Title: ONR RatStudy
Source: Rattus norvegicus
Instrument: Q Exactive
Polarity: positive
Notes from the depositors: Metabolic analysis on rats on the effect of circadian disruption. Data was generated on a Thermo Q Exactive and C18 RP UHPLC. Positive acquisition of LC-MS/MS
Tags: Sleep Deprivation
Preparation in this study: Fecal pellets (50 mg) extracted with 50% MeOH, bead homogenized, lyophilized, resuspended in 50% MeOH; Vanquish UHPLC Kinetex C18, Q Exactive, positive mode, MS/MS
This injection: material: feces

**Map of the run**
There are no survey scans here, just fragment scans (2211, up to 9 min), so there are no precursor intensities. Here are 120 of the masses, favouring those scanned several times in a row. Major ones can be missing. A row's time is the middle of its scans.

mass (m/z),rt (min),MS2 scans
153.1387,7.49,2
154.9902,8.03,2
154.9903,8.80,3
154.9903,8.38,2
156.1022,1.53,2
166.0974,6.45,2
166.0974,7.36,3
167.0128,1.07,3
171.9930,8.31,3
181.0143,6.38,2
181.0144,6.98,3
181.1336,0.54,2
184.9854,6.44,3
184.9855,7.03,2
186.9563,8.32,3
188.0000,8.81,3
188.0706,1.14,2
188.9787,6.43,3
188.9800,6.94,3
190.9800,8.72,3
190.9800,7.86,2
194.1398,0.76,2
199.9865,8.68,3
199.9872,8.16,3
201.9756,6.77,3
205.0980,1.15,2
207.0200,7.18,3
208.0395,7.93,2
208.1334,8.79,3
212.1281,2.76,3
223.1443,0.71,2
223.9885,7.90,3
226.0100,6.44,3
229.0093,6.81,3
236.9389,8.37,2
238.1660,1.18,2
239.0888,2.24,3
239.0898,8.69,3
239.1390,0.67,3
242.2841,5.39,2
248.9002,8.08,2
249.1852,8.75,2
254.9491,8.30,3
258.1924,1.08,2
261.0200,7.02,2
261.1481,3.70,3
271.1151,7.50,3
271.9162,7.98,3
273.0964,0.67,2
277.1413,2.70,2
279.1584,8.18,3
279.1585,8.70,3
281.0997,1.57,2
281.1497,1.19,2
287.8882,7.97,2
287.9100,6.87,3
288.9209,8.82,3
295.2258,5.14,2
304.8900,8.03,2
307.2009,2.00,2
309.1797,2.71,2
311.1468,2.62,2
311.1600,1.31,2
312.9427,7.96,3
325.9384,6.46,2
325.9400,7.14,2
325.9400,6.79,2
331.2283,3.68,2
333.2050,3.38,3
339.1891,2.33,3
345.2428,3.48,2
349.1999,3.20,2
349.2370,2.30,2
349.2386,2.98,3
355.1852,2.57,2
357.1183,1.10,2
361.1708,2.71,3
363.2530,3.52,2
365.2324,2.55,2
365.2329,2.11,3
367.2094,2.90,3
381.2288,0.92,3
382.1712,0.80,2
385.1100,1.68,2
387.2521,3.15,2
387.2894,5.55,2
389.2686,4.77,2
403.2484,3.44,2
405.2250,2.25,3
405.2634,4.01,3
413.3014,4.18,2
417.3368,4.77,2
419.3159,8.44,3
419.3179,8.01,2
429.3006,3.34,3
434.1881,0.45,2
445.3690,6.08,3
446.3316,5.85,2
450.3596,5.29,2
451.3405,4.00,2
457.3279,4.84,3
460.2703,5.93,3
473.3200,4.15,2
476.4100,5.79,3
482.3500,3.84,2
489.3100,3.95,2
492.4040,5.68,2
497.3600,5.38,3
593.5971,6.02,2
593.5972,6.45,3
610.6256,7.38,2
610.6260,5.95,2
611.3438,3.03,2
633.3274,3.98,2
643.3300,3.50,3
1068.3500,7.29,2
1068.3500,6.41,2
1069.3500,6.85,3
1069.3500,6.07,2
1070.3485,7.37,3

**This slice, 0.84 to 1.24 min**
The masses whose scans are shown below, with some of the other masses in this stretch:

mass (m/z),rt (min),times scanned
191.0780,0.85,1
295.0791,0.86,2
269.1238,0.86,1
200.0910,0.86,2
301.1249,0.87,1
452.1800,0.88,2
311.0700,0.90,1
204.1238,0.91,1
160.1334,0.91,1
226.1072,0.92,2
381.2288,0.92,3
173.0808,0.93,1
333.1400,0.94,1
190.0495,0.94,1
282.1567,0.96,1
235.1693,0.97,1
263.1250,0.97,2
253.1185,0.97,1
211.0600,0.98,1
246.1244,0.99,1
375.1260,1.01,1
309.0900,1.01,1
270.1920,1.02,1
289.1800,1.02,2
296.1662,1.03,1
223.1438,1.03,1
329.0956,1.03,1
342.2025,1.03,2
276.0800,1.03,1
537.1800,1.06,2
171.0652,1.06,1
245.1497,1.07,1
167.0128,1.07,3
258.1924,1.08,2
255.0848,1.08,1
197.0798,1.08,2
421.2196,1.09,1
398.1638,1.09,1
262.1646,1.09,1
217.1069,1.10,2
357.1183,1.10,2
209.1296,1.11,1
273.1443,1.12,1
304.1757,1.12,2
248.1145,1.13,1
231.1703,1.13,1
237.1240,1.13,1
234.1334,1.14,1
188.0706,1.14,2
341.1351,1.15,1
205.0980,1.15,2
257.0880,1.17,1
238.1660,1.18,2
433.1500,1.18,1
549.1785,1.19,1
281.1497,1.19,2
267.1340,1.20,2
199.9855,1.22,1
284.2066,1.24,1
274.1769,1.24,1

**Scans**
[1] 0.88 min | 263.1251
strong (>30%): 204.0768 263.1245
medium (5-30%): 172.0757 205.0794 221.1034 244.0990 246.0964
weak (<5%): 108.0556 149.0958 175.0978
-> Unassigned.

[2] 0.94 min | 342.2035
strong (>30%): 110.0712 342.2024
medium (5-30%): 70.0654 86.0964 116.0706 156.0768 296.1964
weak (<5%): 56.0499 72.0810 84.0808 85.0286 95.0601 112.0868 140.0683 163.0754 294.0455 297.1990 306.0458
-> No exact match. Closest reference: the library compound, CCCCCCCCC(=O)NC(Cc1c[nH]cn1)C(=O)O ([M+H]+ 296.1969), shifted by +46.0055 (+CH2O2). (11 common, 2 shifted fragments) Formula C16H27N3O5, [M+H]+. The link is tentative.
Peak assignments: 342.2024 C16H28N3O5+ precursor; 296.1964 C15H26N3O3+ (loss of CH2O2); 156.0768 C6H10N3O2+; 116.0706 C5H10NO2+; 112.0868 C5H10N3+; 110.0712 C5H8N3+; 95.0601 C5H7N2+; 86.0964 C5H12N+; 84.0808 C5H10N+; 72.0810 C4H10N+; 70.0654 C4H8N+; 56.0499 C3H6N+

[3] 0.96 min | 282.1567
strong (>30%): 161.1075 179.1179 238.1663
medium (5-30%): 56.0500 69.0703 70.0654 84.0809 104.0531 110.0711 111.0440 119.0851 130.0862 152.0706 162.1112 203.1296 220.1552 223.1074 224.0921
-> Precursor loses CO2 to 238.1663. Fragments with one fitting formula: 161.1075 C10H13N2+, 119.0851 C9H11+, 110.0711 C5H8N3+, 84.0809 C5H10N+, 70.0654 C4H8N+, 69.0703 C5H9+, 56.0500 C3H6N+. Ranked ion formulas (unconfirmed): C12H20N5O3+, score 0.08.

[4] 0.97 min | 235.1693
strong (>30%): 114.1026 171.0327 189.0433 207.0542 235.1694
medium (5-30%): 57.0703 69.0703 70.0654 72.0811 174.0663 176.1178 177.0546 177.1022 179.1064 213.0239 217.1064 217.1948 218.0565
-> Precursor loses C4H8 to 179.1064. Fragments with one fitting formula: 72.0811 C4H10N+, 70.0654 C4H8N+, 69.0703 C5H9+, 57.0703 C4H9+.

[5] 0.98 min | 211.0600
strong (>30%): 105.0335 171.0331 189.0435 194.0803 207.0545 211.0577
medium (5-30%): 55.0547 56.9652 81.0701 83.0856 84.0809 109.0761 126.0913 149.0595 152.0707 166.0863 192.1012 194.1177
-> Fragments with one fitting formula: 81.0701 C6H9+, 55.0547 C4H7+.

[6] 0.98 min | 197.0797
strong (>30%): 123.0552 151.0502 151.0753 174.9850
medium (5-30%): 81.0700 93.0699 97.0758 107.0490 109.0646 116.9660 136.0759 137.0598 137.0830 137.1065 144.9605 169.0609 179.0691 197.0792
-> Precursor loses H2O to 179.0691, CH2O2 to 151.0753, C2H4O2 to 137.0598. Fragments with one fitting formula: 169.0609 C7H9N2O3+, 136.0759 C8H10NO+, 93.0699 C7H9+, 81.0700 C6H9+. Commonly read as 136.0759 (tyrosine immonium), though other structures fit.

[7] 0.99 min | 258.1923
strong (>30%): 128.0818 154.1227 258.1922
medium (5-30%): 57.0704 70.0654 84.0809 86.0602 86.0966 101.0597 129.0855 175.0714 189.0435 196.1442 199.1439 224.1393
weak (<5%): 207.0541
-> Likely formula C11H23N5O2 ([M+H]+, ion C11H24N5O2+). Confidence 0.82. Likely class: Carboxylic acids and derivatives.
Chance of each structure for C11H23N5O2 [M+H]+: CC(C)CC(NC(=O)CCCN=C(N)N)C(N)=O (in silico) (12%); CCC(C)C(NC(=O)CCCN=C(N)N)C(N)=O (in silico) (5%); something else (83%)
Peak assignments: 258.1922 C11H24N5O2+ precursor; 199.1439 C10H19N2O2+ (loss of CH5N3); 196.1442 C10H18N3O+ (loss of CH6N2O); 154.1227 C9H16NO+; 128.0818 C5H10N3O+; 101.0597 C5H9O2+; 86.0966 C5H12N+; 86.0602 C4H8NO+; 84.0809 C5H10N+; 70.0654 C4H8N+; 57.0704 C4H9+

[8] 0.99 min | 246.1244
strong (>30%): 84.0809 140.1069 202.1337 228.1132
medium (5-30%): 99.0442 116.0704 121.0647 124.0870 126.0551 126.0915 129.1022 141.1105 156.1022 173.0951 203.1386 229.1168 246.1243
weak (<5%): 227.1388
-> Likely formula C13H15N3O2 ([M+H]+, ion C13H16N3O2+). Confidence 0.75.
Peak assignments: 246.1243 C13H16N3O2+ precursor; 228.1132 C13H14N3O+ (loss of H2O); 202.1337 C12H16N3+ (loss of CO2); 126.0915 C7H12NO+; 126.0551 C6H8NO2+; 124.0870 C6H10N3+; 121.0647 C8H9O+; 116.0704 C5H10NO2+; 99.0442 C5H7O2+; 84.0809 C5H10N+

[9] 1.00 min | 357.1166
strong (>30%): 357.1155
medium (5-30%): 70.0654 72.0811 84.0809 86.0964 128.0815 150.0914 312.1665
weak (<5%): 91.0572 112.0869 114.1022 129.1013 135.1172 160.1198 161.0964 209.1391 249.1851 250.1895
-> Fragments with one fitting formula: 135.1172 C10H15+, 128.0815 C5H10N3O+, 114.1022 C5H12N3+, 86.0964 C5H12N+, 84.0809 C5H10N+, 72.0811 C4H10N+, 70.0654 C4H8N+. Commonly read as 86.0964 (leucine or isoleucine immonium), 84.0809 (lysine or pipecolate immonium), 70.0654 (proline immonium), though other structures fit. Ranked ion formulas (unconfirmed): C10H22N4O8P+, score 0.09.

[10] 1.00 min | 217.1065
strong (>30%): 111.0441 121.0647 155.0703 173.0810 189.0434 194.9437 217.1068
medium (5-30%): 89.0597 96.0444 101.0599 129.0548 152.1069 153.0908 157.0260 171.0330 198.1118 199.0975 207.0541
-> Ion formula probably C9H14N4NaO+.

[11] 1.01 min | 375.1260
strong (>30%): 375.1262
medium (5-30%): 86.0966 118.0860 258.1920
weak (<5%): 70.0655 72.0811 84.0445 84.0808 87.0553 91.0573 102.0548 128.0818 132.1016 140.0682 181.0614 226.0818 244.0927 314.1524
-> Fragments with one fitting formula: 128.0818 C5H10N3O+, 118.0860 C5H12NO2+, 102.0548 C4H8NO2+, 87.0553 C3H7N2O+, 86.0966 C5H12N+, 84.0808 C5H10N+, 84.0445 C4H6NO+, 72.0811 C4H10N+, 70.0655 C4H8N+. Commonly read as 86.0966 (leucine or isoleucine immonium), 84.0808 (lysine or pipecolate immonium), 84.0445 (glutamate or glutamine fragment), though other structures fit.

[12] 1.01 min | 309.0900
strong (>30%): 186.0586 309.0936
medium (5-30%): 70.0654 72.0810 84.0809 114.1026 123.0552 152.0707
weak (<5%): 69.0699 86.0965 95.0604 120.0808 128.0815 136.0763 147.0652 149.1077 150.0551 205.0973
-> Fragments with one fitting formula: 152.0707 C8H10NO2+, 149.1077 C9H13N2+, 136.0763 C8H10NO+, 128.0815 C5H10N3O+, 120.0808 C8H10N+, 95.0604 C5H7N2+, 86.0965 C5H12N+, 84.0809 C5H10N+, 72.0810 C4H10N+, 70.0654 C4H8N+, 69.0699 C5H9+. Commonly read as 84.0809 (lysine or pipecolate immonium), 70.0654 (proline immonium), though other structures fit. Ranked ion formulas (unconfirmed): C14H17N2O4S+, score 0.48.

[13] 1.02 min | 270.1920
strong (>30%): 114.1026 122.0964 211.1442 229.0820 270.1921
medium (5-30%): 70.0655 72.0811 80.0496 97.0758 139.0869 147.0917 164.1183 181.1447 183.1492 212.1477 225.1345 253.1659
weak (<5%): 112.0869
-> Ion formula probably C12H24N5O2+. Confidence 0.69.
Chance of each structure for C12H23N5O2 [M+H]+: cyclo(L-Leu-Arg), CC(C)CC1NC(=O)C(CCCNC(=N)N)NC1=O (10%); something else (90%)
Peak assignments: 270.1921 C12H24N5O2+ precursor; 253.1659 C12H21N4O2+ (loss of NH3); 225.1345 C10H17N4O2+ (loss of C2H7N); 211.1442 C11H19N2O2+ (loss of CH5N3); 183.1492 C10H19N2O+ (loss of C2H5N3O); 181.1447 C9H17N4+ (loss of C3H7NO2); 164.1183 C9H14N3+; 147.0917 C9H11N2+; 139.0869 C7H11N2O+; 122.0964 C8H12N+; 114.1026 C5H12N3+; 112.0869 C5H10N3+; 97.0758 C5H9N2+; 80.0496 C5H6N+; 72.0811 C4H10N+; 70.0655 C4H8N+

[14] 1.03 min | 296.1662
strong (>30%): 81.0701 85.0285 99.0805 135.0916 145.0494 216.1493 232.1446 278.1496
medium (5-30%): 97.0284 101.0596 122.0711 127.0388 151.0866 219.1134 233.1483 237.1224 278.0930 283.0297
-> Fragments with one fitting formula: 99.0805 C6H11O+, 85.0285 C4H5O2+, 81.0701 C6H9+.

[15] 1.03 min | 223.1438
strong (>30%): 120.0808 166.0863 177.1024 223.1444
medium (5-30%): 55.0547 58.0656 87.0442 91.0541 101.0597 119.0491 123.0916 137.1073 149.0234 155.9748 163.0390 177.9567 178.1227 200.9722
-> Ion formula probably C12H19N2O2+. The call may need more than this one scan. Confidence 0.77.
Peak assignments: 223.1444 C12H19N2O2+ precursor; 178.1227 C11H16NO+ (loss of CH3NO); 177.1024 C10H13N2O+ (loss of C2H6O); 166.0863 C9H12NO2+ (loss of C3H7N); 137.1073 C8H13N2+ (loss of C4H6O2); 123.0916 C7H11N2+; 120.0808 C8H10N+; 119.0491 C8H7O+; 101.0597 C5H9O2+; 91.0541 C7H7+; 87.0442 C4H7O2+; 58.0656 C3H8N+; 55.0547 C4H7+

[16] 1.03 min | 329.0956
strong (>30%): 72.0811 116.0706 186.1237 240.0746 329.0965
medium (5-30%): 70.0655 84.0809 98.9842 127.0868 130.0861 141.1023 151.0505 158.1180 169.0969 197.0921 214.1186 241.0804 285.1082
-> Fragments with one fitting formula: 141.1023 C7H13N2O+, 127.0868 C6H11N2O+, 116.0706 C5H10NO2+, 84.0809 C5H10N+, 72.0811 C4H10N+, 70.0655 C4H8N+. Commonly read as 70.0655 (proline immonium), though other structures fit.

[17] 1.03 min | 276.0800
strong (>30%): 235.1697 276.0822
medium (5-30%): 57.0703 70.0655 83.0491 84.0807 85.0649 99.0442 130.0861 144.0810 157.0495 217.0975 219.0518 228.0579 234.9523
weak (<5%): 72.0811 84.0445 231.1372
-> Fragments with one fitting formula: 144.0810 C10H10N+, 85.0649 C5H9O+, 84.0807 C5H10N+, 84.0445 C4H6NO+, 72.0811 C4H10N+, 70.0655 C4H8N+, 57.0703 C4H9+. Commonly read as 84.0807 (lysine or pipecolate immonium), 70.0655 (proline immonium), though other structures fit.

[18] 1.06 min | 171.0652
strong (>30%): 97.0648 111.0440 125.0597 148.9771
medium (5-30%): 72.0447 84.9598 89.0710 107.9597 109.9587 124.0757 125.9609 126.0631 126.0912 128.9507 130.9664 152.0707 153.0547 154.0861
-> Likely formula C8H10O4 ([M+H]+, ion C8H11O4+).

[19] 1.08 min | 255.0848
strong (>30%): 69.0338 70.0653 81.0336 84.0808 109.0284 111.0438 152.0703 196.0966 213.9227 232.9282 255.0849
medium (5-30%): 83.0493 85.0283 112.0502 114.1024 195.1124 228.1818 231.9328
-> Fragments with one fitting formula: 114.1024 C5H12N3+, 112.0502 C4H6N3O+, 85.0283 C4H5O2+, 84.0808 C5H10N+, 83.0493 C5H7O+, 81.0336 C5H5O+, 70.0653 C4H8N+, 69.0338 C4H5O+. Commonly read as 84.0808 (lysine or pipecolate immonium), 70.0653 (proline immonium), though other structures fit.

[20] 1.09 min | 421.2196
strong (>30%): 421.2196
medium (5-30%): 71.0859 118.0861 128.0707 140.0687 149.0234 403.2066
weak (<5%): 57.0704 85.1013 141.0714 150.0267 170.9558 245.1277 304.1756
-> Ion formula probably C21H34NaO7+. A better scan would help confirm this.

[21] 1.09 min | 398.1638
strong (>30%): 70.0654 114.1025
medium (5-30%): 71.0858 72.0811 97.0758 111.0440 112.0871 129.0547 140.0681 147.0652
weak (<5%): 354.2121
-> Fragments with one fitting formula: 129.0547 C6H9O3+, 114.1025 C5H12N3+, 97.0758 C5H9N2+, 72.0811 C4H10N+, 71.0858 C5H11+, 70.0654 C4H8N+. Commonly read as 70.0654 (proline immonium), though other structures fit.

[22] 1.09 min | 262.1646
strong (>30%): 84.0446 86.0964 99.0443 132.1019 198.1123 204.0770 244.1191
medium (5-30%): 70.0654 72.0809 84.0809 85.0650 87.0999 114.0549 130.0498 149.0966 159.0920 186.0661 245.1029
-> Ion formula probably C12H24NO5+. Confidence 0.59. Likely class: Carboxylic acids and derivatives.
Chance of each structure for C12H23NO5 [M+H]+: COCCOCCC(=O)NC(CC(C)C)C(=O)O (8%); CC(C)CC(NC(=O)C(O)C(C)(C)CO)C(=O)O (3%); something else (89%)
Peak assignments: 198.1123 C10H16NO3+; 149.0966 C10H13O+; 132.1019 C6H14NO2+; 130.0498 C5H8NO3+; 114.0549 C5H8NO2+; 99.0443 C5H7O2+; 86.0964 C5H12N+; 85.0650 C5H9O+; 84.0809 C5H10N+; 84.0446 C4H6NO+; 72.0809 C4H10N+; 70.0654 C4H8N+

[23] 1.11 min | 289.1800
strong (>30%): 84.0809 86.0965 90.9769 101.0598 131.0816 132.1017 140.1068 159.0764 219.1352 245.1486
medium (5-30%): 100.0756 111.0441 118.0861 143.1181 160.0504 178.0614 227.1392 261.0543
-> Fragments with one fitting formula: 143.1181 C7H15N2O+, 111.0441 C6H7O2+, 101.0598 C5H9O2+, 86.0965 C5H12N+, 84.0809 C5H10N+. Commonly read as 86.0965 (leucine or isoleucine immonium), 84.0809 (lysine or pipecolate immonium), though other structures fit.

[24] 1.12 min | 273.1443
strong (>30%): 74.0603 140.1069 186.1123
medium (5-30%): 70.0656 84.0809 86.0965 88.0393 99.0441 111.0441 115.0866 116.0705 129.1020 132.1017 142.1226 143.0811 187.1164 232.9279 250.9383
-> Likely formula C12H20N2O5 ([M+H]+, ion C12H21N2O5+). Confidence 0.95. Likely class: Carboxylic acids and derivatives.
Peak assignments: 186.1123 C9H16NO3+ (loss of C3H5NO2); 143.0811 C6H11N2O2+; 142.1226 C8H16NO+; 140.1069 C8H14NO+; 132.1017 C6H14NO2+; 129.1020 C6H13N2O+; 116.0705 C5H10NO2+; 115.0866 C5H11N2O+; 111.0441 C6H7O2+; 99.0441 C5H7O2+; 88.0393 C3H6NO2+; 86.0965 C5H12N+; 84.0809 C5H10N+; 74.0603 C3H8NO+; 70.0656 C4H8N+

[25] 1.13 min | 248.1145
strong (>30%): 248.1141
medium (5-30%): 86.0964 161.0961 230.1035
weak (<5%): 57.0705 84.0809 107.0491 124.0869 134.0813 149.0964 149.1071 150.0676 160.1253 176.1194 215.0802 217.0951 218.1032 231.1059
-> Precursor loses H2O to 230.1035, CH2O to 218.1032. Fragments with one fitting formula: 149.1071 C9H13N2+, 134.0813 C5H12NO3+, 124.0869 C6H10N3+, 86.0964 C5H12N+, 84.0809 C5H10N+, 57.0705 C4H9+. Commonly read as 86.0964 (leucine or isoleucine immonium), though other structures fit.

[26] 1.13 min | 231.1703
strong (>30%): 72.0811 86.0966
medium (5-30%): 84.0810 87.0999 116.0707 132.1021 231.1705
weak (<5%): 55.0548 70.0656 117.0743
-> Tentatively ValylIsoleucine, CCC(C)C(NC(=O)C(N)C(C)C)C(=O)O or a related isomer (C11H22N2O3, [M+H]+). Confidence 0.54. Likely class: Carboxylic acids and derivatives.
Peak assignments: 231.1705 C11H23N2O3+ precursor; 132.1021 C6H14NO2+ (loss of C5H9NO); 116.0707 C5H10NO2+; 86.0966 C5H12N+; 84.0810 C5H10N+; 72.0811 C4H10N+; 70.0656 C4H8N+; 55.0548 C4H7+

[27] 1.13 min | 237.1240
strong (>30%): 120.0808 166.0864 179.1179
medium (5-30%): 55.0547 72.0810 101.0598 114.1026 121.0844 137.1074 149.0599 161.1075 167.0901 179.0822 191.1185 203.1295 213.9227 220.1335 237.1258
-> Likely formula C12H16N2O3 ([M+H]+, ion C12H17N2O3+). A better scan would help confirm this. Confidence 0.80.
Chance of each structure for C12H16N2O3 [M+H]+: Ala-phe, CC(N)C(=O)NC(Cc1ccccc1)C(=O)O (28%); beta-Ala-Phe, NCCC(=O)NC(Cc1ccccc1)C(=O)O (5%); something else (67%)
Peak assignments: 237.1258 C12H17N2O3+ precursor; 191.1185 C11H15N2O+ (loss of CH2O2); 179.1179 C10H15N2O+ (loss of C2H2O2); 179.0822 C9H11N2O2+ (loss of C3H6O); 166.0864 C9H12NO2+ (loss of C3H5NO); 161.1075 C10H13N2+ (loss of C2H4O3); 149.0599 C9H9O2+ (loss of C3H8N2O); 137.1074 C8H13N2+; 120.0808 C8H10N+; 101.0598 C5H9O2+; 72.0810 C4H10N+; 55.0547 C4H7+

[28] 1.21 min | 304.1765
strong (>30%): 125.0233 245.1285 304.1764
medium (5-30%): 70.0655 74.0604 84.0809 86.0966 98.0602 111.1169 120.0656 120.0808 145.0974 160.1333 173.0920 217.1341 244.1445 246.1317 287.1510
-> [M+H]+ of C15H21N5O2; probably N=C(N)NCCCC1NC(=O)C(Cc2ccccc2)NC1=O or a near isomer. Confidence 0.71. Likely class: Carboxylic acids and derivatives.
Peak assignments: 304.1764 C15H22N5O2+ precursor; 287.1510 C15H19N4O2+ (loss of NH3); 245.1285 C14H17N2O2+ (loss of CH5N3); 244.1445 C14H18N3O+ (loss of CH4N2O); 217.1341 C13H17N2O+ (loss of C2H5N3O); 160.1333 C8H18NO2+; 145.0974 C6H13N2O2+; 120.0808 C8H10N+; 111.1169 C8H15+; 98.0602 C5H8NO+; 86.0966 C5H12N+; 84.0809 C5H10N+; 74.0604 C3H8NO+; 70.0655 C4H8N+

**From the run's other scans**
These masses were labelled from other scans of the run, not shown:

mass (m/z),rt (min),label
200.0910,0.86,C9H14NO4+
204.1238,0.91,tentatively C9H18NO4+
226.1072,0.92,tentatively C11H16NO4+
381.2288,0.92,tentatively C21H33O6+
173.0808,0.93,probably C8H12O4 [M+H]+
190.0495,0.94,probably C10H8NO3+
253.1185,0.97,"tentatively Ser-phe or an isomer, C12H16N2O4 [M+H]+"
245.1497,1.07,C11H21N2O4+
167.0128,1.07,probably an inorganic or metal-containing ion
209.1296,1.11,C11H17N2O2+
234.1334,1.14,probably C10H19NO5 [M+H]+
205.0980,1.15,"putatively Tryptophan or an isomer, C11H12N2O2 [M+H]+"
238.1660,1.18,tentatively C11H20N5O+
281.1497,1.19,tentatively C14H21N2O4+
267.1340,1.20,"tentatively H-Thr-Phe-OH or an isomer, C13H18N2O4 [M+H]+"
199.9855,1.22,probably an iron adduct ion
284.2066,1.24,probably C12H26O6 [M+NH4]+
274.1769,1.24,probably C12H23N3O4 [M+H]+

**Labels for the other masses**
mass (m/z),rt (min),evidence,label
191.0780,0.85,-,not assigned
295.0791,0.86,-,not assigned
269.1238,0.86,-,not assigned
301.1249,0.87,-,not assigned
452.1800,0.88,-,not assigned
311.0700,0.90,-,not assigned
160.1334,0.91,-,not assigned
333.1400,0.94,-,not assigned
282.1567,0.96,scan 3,not assigned
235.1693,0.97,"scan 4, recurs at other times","not assigned (perhaps background, or a peak's tail)"
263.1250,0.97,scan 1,not assigned
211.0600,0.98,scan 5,not assigned
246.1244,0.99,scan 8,probably C13H15N3O2 [M+H]+
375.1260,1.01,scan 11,not assigned
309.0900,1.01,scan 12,not assigned
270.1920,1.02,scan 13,tentatively C12H24N5O2+
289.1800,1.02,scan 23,not assigned
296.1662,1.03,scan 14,not assigned
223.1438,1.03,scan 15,tentatively C12H19N2O2+
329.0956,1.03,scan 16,not assigned
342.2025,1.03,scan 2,probably C16H27N3O5 [M+H]+
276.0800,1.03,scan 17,not assigned
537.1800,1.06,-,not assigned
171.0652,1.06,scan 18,probably C8H10O4 [M+H]+
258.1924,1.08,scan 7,probably C11H23N5O2 [M+H]+
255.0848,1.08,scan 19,not assigned
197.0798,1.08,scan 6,not assigned
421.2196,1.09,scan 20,tentatively C21H34NaO7+
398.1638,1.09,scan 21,not assigned
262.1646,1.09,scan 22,tentatively C12H24NO5+
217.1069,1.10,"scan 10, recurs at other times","tentatively C9H14N4NaO+ (perhaps background, or a peak's tail)"
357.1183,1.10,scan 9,not assigned
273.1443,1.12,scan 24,probably C12H20N2O5 [M+H]+
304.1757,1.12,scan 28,"likely N=C(N)NCCCC1NC(=O)C(Cc2ccccc2)NC1=O or an isomer, C15H21N5O2 [M+H]+"
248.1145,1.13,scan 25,not assigned
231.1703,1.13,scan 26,"tentatively ValylIsoleucine or an isomer, C11H22N2O3 [M+H]+"
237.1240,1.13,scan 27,probably C12H16N2O3 [M+H]+
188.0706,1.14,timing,probably [M+H-NH3]+ of the molecule that gives 205.0980 (putatively Tryptophan or an isomer)
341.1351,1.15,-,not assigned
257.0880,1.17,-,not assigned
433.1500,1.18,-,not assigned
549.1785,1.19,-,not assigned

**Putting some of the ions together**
- At 1.15 min, 2 masses probably come from one molecule, putatively Tryptophan or an isomer (C11H12N2O2): 205.0980 [M+H]+ and 188.0706 [M+H-NH3]+.